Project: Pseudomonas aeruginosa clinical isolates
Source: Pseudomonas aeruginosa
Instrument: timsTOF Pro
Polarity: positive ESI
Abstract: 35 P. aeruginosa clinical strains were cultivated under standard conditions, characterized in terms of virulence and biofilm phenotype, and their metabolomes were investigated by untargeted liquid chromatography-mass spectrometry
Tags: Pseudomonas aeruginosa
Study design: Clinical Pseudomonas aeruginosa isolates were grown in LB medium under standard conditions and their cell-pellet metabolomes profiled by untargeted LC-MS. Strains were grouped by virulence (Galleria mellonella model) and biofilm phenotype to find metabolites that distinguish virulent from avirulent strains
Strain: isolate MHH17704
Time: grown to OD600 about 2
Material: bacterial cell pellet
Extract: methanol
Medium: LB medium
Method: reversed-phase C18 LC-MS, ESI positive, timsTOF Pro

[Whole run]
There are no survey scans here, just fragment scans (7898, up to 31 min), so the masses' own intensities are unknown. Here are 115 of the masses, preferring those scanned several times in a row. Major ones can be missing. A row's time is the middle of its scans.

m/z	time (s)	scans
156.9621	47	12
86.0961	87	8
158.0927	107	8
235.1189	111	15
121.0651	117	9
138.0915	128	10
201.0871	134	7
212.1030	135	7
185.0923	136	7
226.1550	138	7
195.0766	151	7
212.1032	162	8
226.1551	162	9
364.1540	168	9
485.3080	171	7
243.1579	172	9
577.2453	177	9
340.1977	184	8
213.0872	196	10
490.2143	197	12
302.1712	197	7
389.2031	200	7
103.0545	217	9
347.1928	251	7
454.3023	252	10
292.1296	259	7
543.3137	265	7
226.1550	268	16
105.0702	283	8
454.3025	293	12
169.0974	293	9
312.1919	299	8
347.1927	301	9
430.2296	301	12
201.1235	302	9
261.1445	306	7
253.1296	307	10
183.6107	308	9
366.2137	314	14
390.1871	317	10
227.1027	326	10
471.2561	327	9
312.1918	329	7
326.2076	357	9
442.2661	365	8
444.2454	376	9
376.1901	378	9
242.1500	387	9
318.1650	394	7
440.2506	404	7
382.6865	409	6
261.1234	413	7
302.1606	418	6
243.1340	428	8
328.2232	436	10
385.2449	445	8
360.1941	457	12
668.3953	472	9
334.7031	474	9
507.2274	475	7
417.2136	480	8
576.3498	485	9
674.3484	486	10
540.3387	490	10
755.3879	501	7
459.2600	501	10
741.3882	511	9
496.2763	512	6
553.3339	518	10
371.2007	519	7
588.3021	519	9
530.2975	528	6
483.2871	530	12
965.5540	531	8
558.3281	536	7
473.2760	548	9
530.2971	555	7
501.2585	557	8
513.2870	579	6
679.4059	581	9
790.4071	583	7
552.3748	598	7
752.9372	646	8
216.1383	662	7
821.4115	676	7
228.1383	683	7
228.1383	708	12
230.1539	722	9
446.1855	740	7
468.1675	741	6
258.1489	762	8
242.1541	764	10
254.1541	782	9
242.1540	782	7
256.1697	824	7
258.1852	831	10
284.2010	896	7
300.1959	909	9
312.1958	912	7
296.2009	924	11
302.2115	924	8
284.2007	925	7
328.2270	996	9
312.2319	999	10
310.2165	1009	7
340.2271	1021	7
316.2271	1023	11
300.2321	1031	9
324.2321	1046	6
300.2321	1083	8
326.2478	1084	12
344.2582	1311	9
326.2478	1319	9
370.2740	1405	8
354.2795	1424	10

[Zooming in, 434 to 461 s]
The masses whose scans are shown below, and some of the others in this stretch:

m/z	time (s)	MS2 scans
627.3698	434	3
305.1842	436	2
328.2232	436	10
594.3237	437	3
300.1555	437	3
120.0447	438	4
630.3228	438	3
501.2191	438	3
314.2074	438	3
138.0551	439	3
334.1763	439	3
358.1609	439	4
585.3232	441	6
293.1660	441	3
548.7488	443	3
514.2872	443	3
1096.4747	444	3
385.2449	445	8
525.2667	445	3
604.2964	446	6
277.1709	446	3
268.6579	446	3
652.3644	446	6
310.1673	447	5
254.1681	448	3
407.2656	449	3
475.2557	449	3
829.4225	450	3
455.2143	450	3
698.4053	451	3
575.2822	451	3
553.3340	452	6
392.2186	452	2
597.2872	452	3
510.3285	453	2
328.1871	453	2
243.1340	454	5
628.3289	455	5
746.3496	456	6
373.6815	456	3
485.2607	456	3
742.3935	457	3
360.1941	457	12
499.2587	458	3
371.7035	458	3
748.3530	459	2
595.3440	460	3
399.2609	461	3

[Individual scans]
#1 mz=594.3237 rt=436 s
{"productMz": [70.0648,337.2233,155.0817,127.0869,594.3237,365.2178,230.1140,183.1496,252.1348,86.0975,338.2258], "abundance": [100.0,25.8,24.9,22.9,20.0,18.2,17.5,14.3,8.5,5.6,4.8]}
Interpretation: [M+H]+ of C27H43N7O8; a weak lead is CCC(C)C(NC(=O)C1CCCN1C(=O)CNC(=O)C1CCCN1)C(=O)N1CCCC1C(=O)NC(CC(N)=O)C(=O)O or something close to it.
Peak assignments: m/z 594.3237 C27H44N7O8+ (precursor); m/z 252.1348 C12H18N3O3+; m/z 230.1140 C9H16N3O4+; m/z 183.1496 C10H19N2O+; m/z 155.0817 C7H11N2O2+; m/z 127.0869 C6H11N2O+; m/z 86.0975 C5H12N+; m/z 70.0648 C4H8N+

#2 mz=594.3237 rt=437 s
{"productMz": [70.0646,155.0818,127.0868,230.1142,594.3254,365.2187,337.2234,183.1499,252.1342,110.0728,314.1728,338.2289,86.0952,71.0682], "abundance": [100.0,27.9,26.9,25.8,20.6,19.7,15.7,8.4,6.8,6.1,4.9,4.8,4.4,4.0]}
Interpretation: [M+H]+ of C27H43N7O8; a weak lead is CCC(C)C(NC(=O)C1CCCN1C(=O)CNC(=O)C1CCCN1)C(=O)N1CCCC1C(=O)NC(CC(N)=O)C(=O)O or something close to it.
Peak assignments: m/z 594.3254 C27H44N7O8+ (precursor); m/z 314.1728 C15H20N7O+; m/z 252.1342 C12H18N3O3+; m/z 183.1499 C10H19N2O+; m/z 155.0818 C7H11N2O2+; m/z 127.0868 C6H11N2O+; m/z 70.0646 C4H8N+

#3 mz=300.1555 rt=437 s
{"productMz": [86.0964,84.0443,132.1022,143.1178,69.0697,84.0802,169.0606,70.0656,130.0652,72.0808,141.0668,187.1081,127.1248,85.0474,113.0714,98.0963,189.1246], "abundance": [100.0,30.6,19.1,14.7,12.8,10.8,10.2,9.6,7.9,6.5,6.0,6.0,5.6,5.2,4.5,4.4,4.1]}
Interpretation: Likely formula C13H21N3O5 ([M+H]+, ion C13H22N3O5+).
Ranked candidates for C13H21N3O5 [M+H]+: CCC(C)C(NC(=O)CNC(=O)C1CCC(=O)N1)C(=O)O (in silico), p=0.13; other, p=0.87
Peak assignments: m/z 189.1246 C8H17N2O3+; m/z 187.1081 C8H15N2O3+; m/z 169.0606 C7H9N2O3+; m/z 143.1178 C7H15N2O+; m/z 141.0668 C6H9N2O2+; m/z 132.1022 C6H14NO2+; m/z 130.0652 C9H8N+; m/z 113.0714 C5H9N2O+; m/z 98.0963 C6H12N+; m/z 86.0964 C5H12N+; m/z 84.0802 C5H10N+; m/z 84.0443 C4H6NO+; m/z 72.0808 C4H10N+; m/z 70.0656 C4H8N+; m/z 69.0697 C5H9+

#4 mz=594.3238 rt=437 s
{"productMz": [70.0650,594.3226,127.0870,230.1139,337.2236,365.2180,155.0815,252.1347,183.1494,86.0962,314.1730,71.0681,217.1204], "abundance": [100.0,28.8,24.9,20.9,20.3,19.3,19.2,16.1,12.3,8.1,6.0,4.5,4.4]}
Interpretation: [M+H]+ of C27H43N7O8; a weak lead is CCC(C)C(NC(=O)C1CCCN1C(=O)CNC(=O)C1CCCN1)C(=O)N1CCCC1C(=O)NC(CC(N)=O)C(=O)O or something close to it.
Peak assignments: m/z 594.3226 C27H44N7O8+ (precursor); m/z 314.1730 C15H20N7O+; m/z 252.1347 C12H18N3O3+; m/z 230.1139 C9H16N3O4+; m/z 217.1204 C10H13N6+; m/z 183.1494 C10H19N2O+; m/z 155.0815 C7H11N2O2+; m/z 127.0870 C6H11N2O+; m/z 86.0962 C5H12N+; m/z 70.0650 C4H8N+

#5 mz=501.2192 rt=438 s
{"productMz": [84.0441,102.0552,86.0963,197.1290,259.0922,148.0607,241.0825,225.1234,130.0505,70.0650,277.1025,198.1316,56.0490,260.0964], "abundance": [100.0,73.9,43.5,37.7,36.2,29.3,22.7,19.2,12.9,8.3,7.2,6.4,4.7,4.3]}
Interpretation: Likely formula C21H32N4O10 ([M+H]+, ion C21H33N4O10+).
Ranked candidates for C21H32N4O10 [M+H]+: CC(C)CC(NC(=O)C1CCC(=O)N1)C(=O)NC(CCC(=O)O)C(=O)NC(CCC(=O)O)C(=O)O (in silico), p=0.13; CCC(C)C(NC(=O)C1CCC(=O)N1)C(=O)NC(CCC(=O)O)C(=O)NC(CCC(=O)O)C(=O)O (in silico), p=0.05; other, p=0.82
Peak assignments: m/z 277.1025 C10H17N2O7+; m/z 259.0922 C10H15N2O6+; m/z 241.0825 C10H13N2O5+; m/z 225.1234 C11H17N2O3+; m/z 197.1290 C10H17N2O2+; m/z 148.0607 C5H10NO4+; m/z 130.0505 C5H8NO3+; m/z 102.0552 C4H8NO2+; m/z 86.0963 C5H12N+; m/z 84.0441 C4H6NO+; m/z 70.0650 C4H8N+; m/z 56.0490 C3H6N+

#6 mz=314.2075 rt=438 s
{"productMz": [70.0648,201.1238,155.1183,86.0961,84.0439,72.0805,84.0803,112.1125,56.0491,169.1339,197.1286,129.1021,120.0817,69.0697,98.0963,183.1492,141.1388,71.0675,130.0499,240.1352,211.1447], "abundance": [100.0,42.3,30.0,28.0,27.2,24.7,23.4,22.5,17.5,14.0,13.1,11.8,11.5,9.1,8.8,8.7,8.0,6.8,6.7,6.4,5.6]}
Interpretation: Best ion formula, uncertain: C15H28N3O4+.
Peak assignments: m/z 240.1352 C11H18N3O3+ (C4H10O lost); m/z 211.1447 C11H19N2O2+; m/z 201.1238 C9H17N2O3+; m/z 197.1286 C10H17N2O2+; m/z 183.1492 C10H19N2O+; m/z 169.1339 C9H17N2O+; m/z 155.1183 C8H15N2O+; m/z 141.1388 C8H17N2+; m/z 130.0499 C5H8NO3+; m/z 129.1021 C6H13N2O+; m/z 120.0817 C8H10N+; m/z 112.1125 C7H14N+; m/z 98.0963 C6H12N+; m/z 86.0961 C5H12N+; m/z 84.0803 C5H10N+; m/z 84.0439 C4H6NO+; m/z 72.0805 C4H10N+; m/z 70.0648 C4H8N+; m/z 69.0697 C5H9+; m/z 56.0491 C3H6N+

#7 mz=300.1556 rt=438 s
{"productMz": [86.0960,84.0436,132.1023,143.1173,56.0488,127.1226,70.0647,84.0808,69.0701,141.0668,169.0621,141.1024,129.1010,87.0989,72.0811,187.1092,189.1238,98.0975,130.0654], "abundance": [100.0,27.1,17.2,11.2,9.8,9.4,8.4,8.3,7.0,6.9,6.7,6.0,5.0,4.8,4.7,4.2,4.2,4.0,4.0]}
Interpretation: Likely formula C13H21N3O5 ([M+H]+, ion C13H22N3O5+).
Ranked candidates for C13H21N3O5 [M+H]+: CCC(C)C(NC(=O)CNC(=O)C1CCC(=O)N1)C(=O)O (in silico), p=0.13; other, p=0.87
Peak assignments: m/z 189.1238 C8H17N2O3+; m/z 143.1173 C7H15N2O+; m/z 141.1024 C7H13N2O+; m/z 141.0668 C6H9N2O2+; m/z 132.1023 C6H14NO2+; m/z 130.0654 C9H8N+; m/z 127.1226 C7H15N2+; m/z 98.0975 C6H12N+; m/z 86.0960 C5H12N+; m/z 84.0808 C5H10N+; m/z 84.0436 C4H6NO+; m/z 72.0811 C4H10N+; m/z 70.0647 C4H8N+; m/z 69.0701 C5H9+; m/z 56.0488 C3H6N+

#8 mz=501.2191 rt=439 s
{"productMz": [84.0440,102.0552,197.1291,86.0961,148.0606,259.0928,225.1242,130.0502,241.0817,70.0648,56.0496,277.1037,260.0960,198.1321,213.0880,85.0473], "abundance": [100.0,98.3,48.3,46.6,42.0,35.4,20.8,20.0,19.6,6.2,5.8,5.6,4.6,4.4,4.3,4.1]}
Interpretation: Likely formula C21H32N4O10 ([M+H]+, ion C21H33N4O10+).
Ranked candidates for C21H32N4O10 [M+H]+: CC(C)CC(NC(=O)C1CCC(=O)N1)C(=O)NC(CCC(=O)O)C(=O)NC(CCC(=O)O)C(=O)O (in silico), p=0.13; CCC(C)C(NC(=O)C1CCC(=O)N1)C(=O)NC(CCC(=O)O)C(=O)NC(CCC(=O)O)C(=O)O (in silico), p=0.05; other, p=0.82
Peak assignments: m/z 277.1037 C10H17N2O7+; m/z 259.0928 C10H15N2O6+; m/z 241.0817 C10H13N2O5+; m/z 225.1242 C11H17N2O3+; m/z 213.0880 C9H13N2O4+; m/z 197.1291 C10H17N2O2+; m/z 148.0606 C5H10NO4+; m/z 130.0502 C5H8NO3+; m/z 102.0552 C4H8NO2+; m/z 86.0961 C5H12N+; m/z 84.0440 C4H6NO+; m/z 70.0648 C4H8N+; m/z 56.0496 C3H6N+

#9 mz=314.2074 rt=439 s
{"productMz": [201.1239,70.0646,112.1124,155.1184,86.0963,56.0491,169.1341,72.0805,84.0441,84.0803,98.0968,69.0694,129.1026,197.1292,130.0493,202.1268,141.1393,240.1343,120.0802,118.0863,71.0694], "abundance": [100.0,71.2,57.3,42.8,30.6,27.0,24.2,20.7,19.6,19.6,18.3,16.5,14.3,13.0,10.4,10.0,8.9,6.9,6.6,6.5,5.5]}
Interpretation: Likely formula C15H27N3O4 ([M+H]+, ion C15H28N3O4+). Likely class: Carboxylic acids and derivatives.
Peak assignments: m/z 240.1343 C11H18N3O3+ (C4H10O lost); m/z 201.1239 C9H17N2O3+; m/z 197.1292 C10H17N2O2+; m/z 169.1341 C9H17N2O+; m/z 155.1184 C8H15N2O+; m/z 141.1393 C8H17N2+; m/z 130.0493 C5H8NO3+; m/z 129.1026 C6H13N2O+; m/z 120.0802 C8H10N+; m/z 118.0863 C5H12NO2+; m/z 112.1124 C7H14N+; m/z 98.0968 C6H12N+; m/z 86.0963 C5H12N+; m/z 84.0803 C5H10N+; m/z 84.0441 C4H6NO+; m/z 72.0805 C4H10N+; m/z 70.0646 C4H8N+; m/z 69.0694 C5H9+; m/z 56.0491 C3H6N+

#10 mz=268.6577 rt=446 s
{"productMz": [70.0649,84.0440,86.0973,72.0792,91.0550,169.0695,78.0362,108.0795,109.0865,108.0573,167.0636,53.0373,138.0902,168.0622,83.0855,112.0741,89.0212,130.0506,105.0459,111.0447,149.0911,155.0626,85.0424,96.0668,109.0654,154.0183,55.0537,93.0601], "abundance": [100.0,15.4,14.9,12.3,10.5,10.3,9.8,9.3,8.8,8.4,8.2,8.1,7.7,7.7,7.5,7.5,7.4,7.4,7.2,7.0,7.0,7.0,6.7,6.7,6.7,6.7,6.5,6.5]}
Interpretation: Not annotated.

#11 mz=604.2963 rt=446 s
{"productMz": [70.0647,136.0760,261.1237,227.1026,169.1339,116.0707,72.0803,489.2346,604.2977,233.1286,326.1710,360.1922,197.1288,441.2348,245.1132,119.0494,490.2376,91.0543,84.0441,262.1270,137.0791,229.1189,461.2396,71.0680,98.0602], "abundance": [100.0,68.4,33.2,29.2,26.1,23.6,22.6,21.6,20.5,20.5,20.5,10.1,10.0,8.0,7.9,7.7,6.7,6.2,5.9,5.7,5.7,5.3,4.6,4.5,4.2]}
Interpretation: Likely beta-casochemotide-1, CC(C)C(NC(=O)C1CCCN1C(=O)C(N)Cc1ccc(O)cc1)C(=O)NC(CCC(=O)O)C(=O)N1CCCC1C(=O)O or a close isomer (C29H41N5O9, [M+H]+). Likely class: Polypeptides.
Peak assignments: m/z 604.2977 C29H42N5O9+ (precursor); m/z 489.2346 C24H33N4O7+; m/z 461.2396 C23H33N4O6+; m/z 441.2348 C20H33N4O7+; m/z 360.1922 C19H26N3O4+; m/z 326.1710 C15H24N3O5+; m/z 261.1237 C14H17N2O3+; m/z 245.1132 C10H17N2O5+; m/z 233.1286 C13H17N2O2+; m/z 229.1189 C10H17N2O4+; m/z 227.1026 C10H15N2O4+; m/z 197.1288 C10H17N2O2+; m/z 169.1339 C9H17N2O+; m/z 136.0760 C8H10NO+; m/z 119.0494 C8H7O+; m/z 116.0707 C5H10NO2+; m/z 98.0602 C5H8NO+; m/z 91.0543 C7H7+; m/z 84.0441 C4H6NO+; m/z 72.0803 C4H10N+; m/z 70.0647 C4H8N+

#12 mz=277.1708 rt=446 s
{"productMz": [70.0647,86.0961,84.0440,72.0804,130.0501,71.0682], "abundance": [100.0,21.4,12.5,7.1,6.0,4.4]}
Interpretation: Low-mass fragments fit 86.0961 C5H12N+, 84.0440 C4H6NO+, 72.0804 C4H10N+, 70.0647 C4H8N+. Often a marker: 86.0961 (leucine or isoleucine immonium), 70.0647 (proline immonium); isomers are possible. Formula candidates: C19H21N2+, score 0.27.

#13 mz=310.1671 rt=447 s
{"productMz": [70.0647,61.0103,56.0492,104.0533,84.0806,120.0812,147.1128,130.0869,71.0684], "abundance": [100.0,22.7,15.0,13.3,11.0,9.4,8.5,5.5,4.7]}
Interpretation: Low-mass fragments fit 130.0869 C6H12NO2+, 120.0812 C8H10N+, 84.0806 C5H10N+, 70.0647 C4H8N+, 56.0492 C3H6N+. Often a marker: 70.0647 (proline immonium); isomers are possible. Formula candidates: C13H28NO5S+, score 0.39.

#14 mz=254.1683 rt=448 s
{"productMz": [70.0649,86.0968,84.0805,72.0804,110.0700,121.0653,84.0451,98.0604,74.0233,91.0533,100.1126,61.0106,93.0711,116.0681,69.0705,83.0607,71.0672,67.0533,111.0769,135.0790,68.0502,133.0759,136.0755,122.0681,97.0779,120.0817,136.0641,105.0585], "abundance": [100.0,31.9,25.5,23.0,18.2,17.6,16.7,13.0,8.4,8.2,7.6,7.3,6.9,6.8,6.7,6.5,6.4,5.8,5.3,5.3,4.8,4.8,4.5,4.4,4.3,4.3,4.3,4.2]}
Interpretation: Low-mass fragments fit 100.1126 C6H14N+, 86.0968 C5H12N+, 84.0805 C5H10N+, 83.0607 C4H7N2+, 72.0804 C4H10N+, 70.0649 C4H8N+, 69.0705 C5H9+. Often a marker: 86.0968 (leucine or isoleucine immonium), 84.0805 (lysine or pipecolate immonium), 70.0649 (proline immonium); isomers are possible. Formula candidates: C13H24N3S+, score 0.13.

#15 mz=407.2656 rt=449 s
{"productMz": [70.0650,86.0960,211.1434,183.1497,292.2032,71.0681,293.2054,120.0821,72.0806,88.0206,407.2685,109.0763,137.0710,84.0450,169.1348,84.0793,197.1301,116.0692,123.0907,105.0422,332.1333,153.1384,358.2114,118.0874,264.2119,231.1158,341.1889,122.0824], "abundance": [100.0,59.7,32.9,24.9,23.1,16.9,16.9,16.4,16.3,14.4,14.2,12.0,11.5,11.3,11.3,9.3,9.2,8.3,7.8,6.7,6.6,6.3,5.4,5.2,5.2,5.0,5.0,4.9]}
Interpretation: Best ion formula, uncertain: C21H35N4O4+.
Peak assignments: m/z 407.2685 C21H35N4O4+ (precursor); m/z 292.2032 C16H26N3O2+; m/z 183.1497 C10H19N2O+; m/z 169.1348 C9H17N2O+; m/z 153.1384 C9H17N2+; m/z 137.0710 C7H9N2O+; m/z 118.0874 C5H12NO2+; m/z 109.0763 C6H9N2+; m/z 86.0960 C5H12N+; m/z 84.0450 C4H6NO+; m/z 72.0806 C4H10N+; m/z 70.0650 C4H8N+

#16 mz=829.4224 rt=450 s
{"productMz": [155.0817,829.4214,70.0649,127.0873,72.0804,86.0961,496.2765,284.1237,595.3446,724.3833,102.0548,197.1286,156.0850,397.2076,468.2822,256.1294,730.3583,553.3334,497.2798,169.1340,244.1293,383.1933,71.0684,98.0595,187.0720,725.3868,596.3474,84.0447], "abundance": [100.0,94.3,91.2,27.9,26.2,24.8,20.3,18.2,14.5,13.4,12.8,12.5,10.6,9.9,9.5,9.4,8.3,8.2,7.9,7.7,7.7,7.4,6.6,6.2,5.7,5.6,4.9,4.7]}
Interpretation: Low-mass fragments fit 169.1340 C9H17N2O+, 155.0817 C7H11N2O2+, 127.0873 C6H11N2O+, 102.0548 C4H8NO2+, 86.0961 C5H12N+, 72.0804 C4H10N+, 70.0649 C4H8N+. Often a marker: 86.0961 (leucine or isoleucine immonium), 70.0649 (proline immonium); isomers are possible.

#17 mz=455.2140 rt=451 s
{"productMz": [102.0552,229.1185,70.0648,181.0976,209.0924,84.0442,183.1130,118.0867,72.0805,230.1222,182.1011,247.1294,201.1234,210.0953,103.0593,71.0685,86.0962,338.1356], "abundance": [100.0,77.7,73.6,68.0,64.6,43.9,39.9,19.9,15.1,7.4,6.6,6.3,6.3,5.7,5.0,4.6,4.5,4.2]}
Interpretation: Likely formula C20H30N4O8 ([M+H]+, ion C20H31N4O8+).
Ranked candidates for C20H32N4O9 [M+H-H2O]+: CC(C)C(NC(=O)C(CCC(=O)O)NC(=O)C1CCCN1C(=O)C(N)CCC(=O)O)C(=O)O (in silico), p=0.10; other, p=0.90
Peak assignments: m/z 338.1356 C15H20N3O6+; m/z 247.1294 C10H19N2O5+; m/z 229.1185 C10H17N2O4+; m/z 209.0924 C10H13N2O3+; m/z 201.1234 C9H17N2O3+; m/z 183.1130 C9H15N2O2+; m/z 181.0976 C9H13N2O2+; m/z 118.0867 C5H12NO2+; m/z 102.0552 C4H8NO2+; m/z 86.0962 C5H12N+; m/z 84.0442 C4H6NO+; m/z 72.0805 C4H10N+; m/z 70.0648 C4H8N+

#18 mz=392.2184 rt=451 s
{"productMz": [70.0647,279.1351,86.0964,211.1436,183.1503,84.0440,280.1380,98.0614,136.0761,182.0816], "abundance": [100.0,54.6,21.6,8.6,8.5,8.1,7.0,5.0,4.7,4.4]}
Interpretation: [M+H]+ of C20H29N3O5; a weak lead is Ile-Pro-Tyr, CCC(C)C(N)C(=O)N1CCCC1C(=O)NC(Cc1ccc(O)cc1)C(=O)O or something close to it.
Ranked candidates for C20H29N3O5 [M+H]+: Ile-Pro-Tyr, CCC(C)C(N)C(=O)N1CCCC1C(=O)NC(Cc1ccc(O)cc1)C(=O)O, p=0.29; Leu-Pro-Tyr, CC(C)CC(N)C(=O)N1CCCC1C(=O)NC(Cc1ccc(O)cc1)C(=O)O, p=0.15; other, p=0.56
Peak assignments: m/z 279.1351 C14H19N2O4+; m/z 211.1436 C11H19N2O2+; m/z 183.1503 C10H19N2O+; m/z 182.0816 C9H12NO3+; m/z 136.0761 C8H10NO+; m/z 86.0964 C5H12N+; m/z 84.0440 C4H6NO+; m/z 70.0647 C4H8N+

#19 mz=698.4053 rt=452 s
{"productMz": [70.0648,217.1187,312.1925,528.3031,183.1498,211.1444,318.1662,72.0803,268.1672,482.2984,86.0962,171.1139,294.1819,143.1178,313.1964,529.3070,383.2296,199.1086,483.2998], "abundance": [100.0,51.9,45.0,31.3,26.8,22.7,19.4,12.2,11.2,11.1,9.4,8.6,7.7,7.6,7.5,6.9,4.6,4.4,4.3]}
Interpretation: Likely formula C32H55N7O10 ([M+H]+, ion C32H56N7O10+).
Peak assignments: m/z 528.3031 C24H42N5O8+; m/z 383.2296 C18H31N4O5+; m/z 318.1662 C13H24N3O6+; m/z 294.1819 C15H24N3O3+; m/z 268.1672 C15H24O4+•; m/z 217.1187 C9H17N2O4+; m/z 211.1444 C11H19N2O2+; m/z 199.1086 C9H15N2O3+; m/z 183.1498 C10H19N2O+; m/z 171.1139 C8H15N2O2+; m/z 143.1178 C7H15N2O+; m/z 86.0962 C5H12N+; m/z 72.0803 C4H10N+; m/z 70.0648 C4H8N+

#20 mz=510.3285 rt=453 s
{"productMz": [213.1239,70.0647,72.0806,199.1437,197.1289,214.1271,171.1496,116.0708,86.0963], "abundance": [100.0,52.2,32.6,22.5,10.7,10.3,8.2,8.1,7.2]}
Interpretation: [M+H]+ of C25H43N5O6; a weak lead is CC(C)C(N)C(=O)NC(C(=O)NC(C(=O)N1CCCC1C(=O)N1CCCC1C(=O)O)C(C)C)C(C)C or something close to it. Likely class: Polypeptides.
Peak assignments: m/z 213.1239 C10H17N2O3+; m/z 199.1437 C10H19N2O2+; m/z 197.1289 C10H17N2O2+; m/z 171.1496 C9H19N2O+; m/z 116.0708 C5H10NO2+; m/z 86.0963 C5H12N+; m/z 72.0806 C4H10N+; m/z 70.0647 C4H8N+

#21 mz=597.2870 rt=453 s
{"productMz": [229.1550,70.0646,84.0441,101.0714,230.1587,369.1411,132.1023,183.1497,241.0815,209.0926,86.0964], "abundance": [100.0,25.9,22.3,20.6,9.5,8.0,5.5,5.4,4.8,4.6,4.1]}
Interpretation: Likely formula C26H40N6O10 ([M+H]+, ion C26H41N6O10+).
Peak assignments: m/z 369.1411 C15H21N4O7+; m/z 241.0815 C10H13N2O5+; m/z 229.1550 C11H21N2O3+; m/z 209.0926 C10H13N2O3+; m/z 183.1497 C10H19N2O+; m/z 132.1023 C6H14NO2+; m/z 101.0714 C4H9N2O+; m/z 86.0964 C5H12N+; m/z 84.0441 C4H6NO+; m/z 70.0646 C4H8N+

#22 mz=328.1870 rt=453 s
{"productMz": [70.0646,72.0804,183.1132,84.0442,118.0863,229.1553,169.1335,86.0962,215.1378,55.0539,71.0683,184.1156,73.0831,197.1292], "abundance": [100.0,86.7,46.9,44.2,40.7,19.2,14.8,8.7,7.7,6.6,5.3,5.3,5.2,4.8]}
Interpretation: Likely formula C15H25N3O5 ([M+H]+, ion C15H26N3O5+).
Ranked candidates: CC(C)C(NC(=O)C(NC(=O)C1CCC(=O)N1)C(C)C)C(=O)O as [M+H]+ (in silico), p=0.16; Glu-Val-Val, CC(C)C(NC(=O)C(NC(=O)C(N)CCC(=O)O)C(C)C)C(=O)O as [M+H-H2O]+, p=0.10; other, p=0.74
Peak assignments: m/z 229.1553 C11H21N2O3+ (C4H5NO2 lost); m/z 197.1292 C10H17N2O2+; m/z 183.1132 C9H15N2O2+; m/z 169.1335 C9H17N2O+; m/z 118.0863 C5H12NO2+; m/z 86.0962 C5H12N+; m/z 84.0442 C4H6NO+; m/z 72.0804 C4H10N+; m/z 70.0646 C4H8N+; m/z 55.0539 C4H7+

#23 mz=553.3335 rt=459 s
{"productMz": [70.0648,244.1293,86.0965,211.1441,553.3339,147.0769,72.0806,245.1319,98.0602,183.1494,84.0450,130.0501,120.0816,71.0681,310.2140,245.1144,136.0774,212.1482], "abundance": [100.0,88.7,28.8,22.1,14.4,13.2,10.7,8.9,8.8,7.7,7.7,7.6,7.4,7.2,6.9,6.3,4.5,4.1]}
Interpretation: [M+H]+ of C26H44N6O7; a weak lead is CC(C)CC(N)C(=O)N1CCCC1C(=O)NC(C(=O)N1CCCC1C(=O)NC(CCC(N)=O)C(=O)O)C(C)C or something close to it.
Peak assignments: m/z 553.3339 C26H45N6O7+ (precursor); m/z 244.1293 C10H18N3O4+; m/z 211.1441 C11H19N2O2+; m/z 183.1494 C10H19N2O+; m/z 147.0769 C5H11N2O3+; m/z 130.0501 C5H8NO3+; m/z 120.0816 C8H10N+; m/z 98.0602 C5H8NO+; m/z 86.0965 C5H12N+; m/z 84.0450 C4H6NO+; m/z 72.0806 C4H10N+; m/z 70.0648 C4H8N+

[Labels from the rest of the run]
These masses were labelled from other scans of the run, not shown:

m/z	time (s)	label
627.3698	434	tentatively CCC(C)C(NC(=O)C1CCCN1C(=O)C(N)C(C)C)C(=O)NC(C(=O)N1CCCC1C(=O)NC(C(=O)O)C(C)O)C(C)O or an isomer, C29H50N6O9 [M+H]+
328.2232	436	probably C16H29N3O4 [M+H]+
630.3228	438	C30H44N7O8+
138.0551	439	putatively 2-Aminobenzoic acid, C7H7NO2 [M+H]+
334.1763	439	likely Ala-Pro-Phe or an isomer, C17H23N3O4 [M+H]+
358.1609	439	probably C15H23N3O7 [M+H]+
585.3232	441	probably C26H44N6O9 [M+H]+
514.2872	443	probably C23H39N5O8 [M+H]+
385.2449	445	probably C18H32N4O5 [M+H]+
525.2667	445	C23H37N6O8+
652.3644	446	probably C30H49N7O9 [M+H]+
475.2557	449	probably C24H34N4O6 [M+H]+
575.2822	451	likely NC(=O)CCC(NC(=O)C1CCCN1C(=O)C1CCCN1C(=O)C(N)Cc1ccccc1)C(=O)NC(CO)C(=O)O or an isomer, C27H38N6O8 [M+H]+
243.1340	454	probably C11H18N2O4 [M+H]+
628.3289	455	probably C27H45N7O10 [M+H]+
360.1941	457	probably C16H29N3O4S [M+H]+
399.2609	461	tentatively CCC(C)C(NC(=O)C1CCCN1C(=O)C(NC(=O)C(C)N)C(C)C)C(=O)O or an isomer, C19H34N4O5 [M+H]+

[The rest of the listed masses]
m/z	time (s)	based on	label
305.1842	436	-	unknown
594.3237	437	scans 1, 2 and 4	tentatively CCC(C)C(NC(=O)C1CCCN1C(=O)CNC(=O)C1CCCN1)C(=O)N1CCCC1C(=O)NC(CC(N)=O)C(=O)O or an isomer, C27H43N7O8 [M+H]+
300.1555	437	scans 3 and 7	probably C13H21N3O5 [M+H]+
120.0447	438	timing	probably [M+H-H2O]+ of the molecule that gives 138.0551 (putatively 2-Aminobenzoic acid)
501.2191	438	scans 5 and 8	probably C21H32N4O10 [M+H]+
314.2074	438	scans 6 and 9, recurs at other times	probably C15H27N3O4 [M+H]+ (perhaps background, or a peak's tail)
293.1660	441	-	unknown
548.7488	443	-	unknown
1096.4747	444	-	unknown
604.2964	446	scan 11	likely beta-casochemotide-1 or an isomer, C29H41N5O9 [M+H]+
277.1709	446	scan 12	unknown
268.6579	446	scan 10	unknown
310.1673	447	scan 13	unknown
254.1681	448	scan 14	unknown
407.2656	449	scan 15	tentatively C21H35N4O4+
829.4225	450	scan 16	unknown
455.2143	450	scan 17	probably C20H30N4O8 [M+H]+
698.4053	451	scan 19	probably C32H55N7O10 [M+H]+
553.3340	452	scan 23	tentatively CC(C)CC(N)C(=O)N1CCCC1C(=O)NC(C(=O)N1CCCC1C(=O)NC(CCC(N)=O)C(=O)O)C(C)C or an isomer, C26H44N6O7 [M+H]+
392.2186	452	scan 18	tentatively Ile-Pro-Tyr or an isomer, C20H29N3O5 [M+H]+
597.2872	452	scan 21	probably C26H40N6O10 [M+H]+
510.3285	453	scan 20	tentatively CC(C)C(N)C(=O)NC(C(=O)NC(C(=O)N1CCCC1C(=O)N1CCCC1C(=O)O)C(C)C)C(C)C or an isomer, C25H43N5O6 [M+H]+
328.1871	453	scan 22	probably C15H25N3O5 [M+H]+
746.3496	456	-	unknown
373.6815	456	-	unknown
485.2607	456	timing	probably [2M+H]+ of the molecule that gives 243.1340 (C11H18N2O4)
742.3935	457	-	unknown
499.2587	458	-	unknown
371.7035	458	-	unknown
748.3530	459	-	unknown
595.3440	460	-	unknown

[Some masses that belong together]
- At 439 s, 2 masses probably come from one molecule, putatively 2-Aminobenzoic acid (C7H7NO2): 138.0551 [M+H]+ and 120.0447 [M+H-H2O]+.
- At 454 s, 2 masses probably come from one molecule, C11H18N2O4: 243.1340 [M+H]+ and 485.2607 [2M+H]+.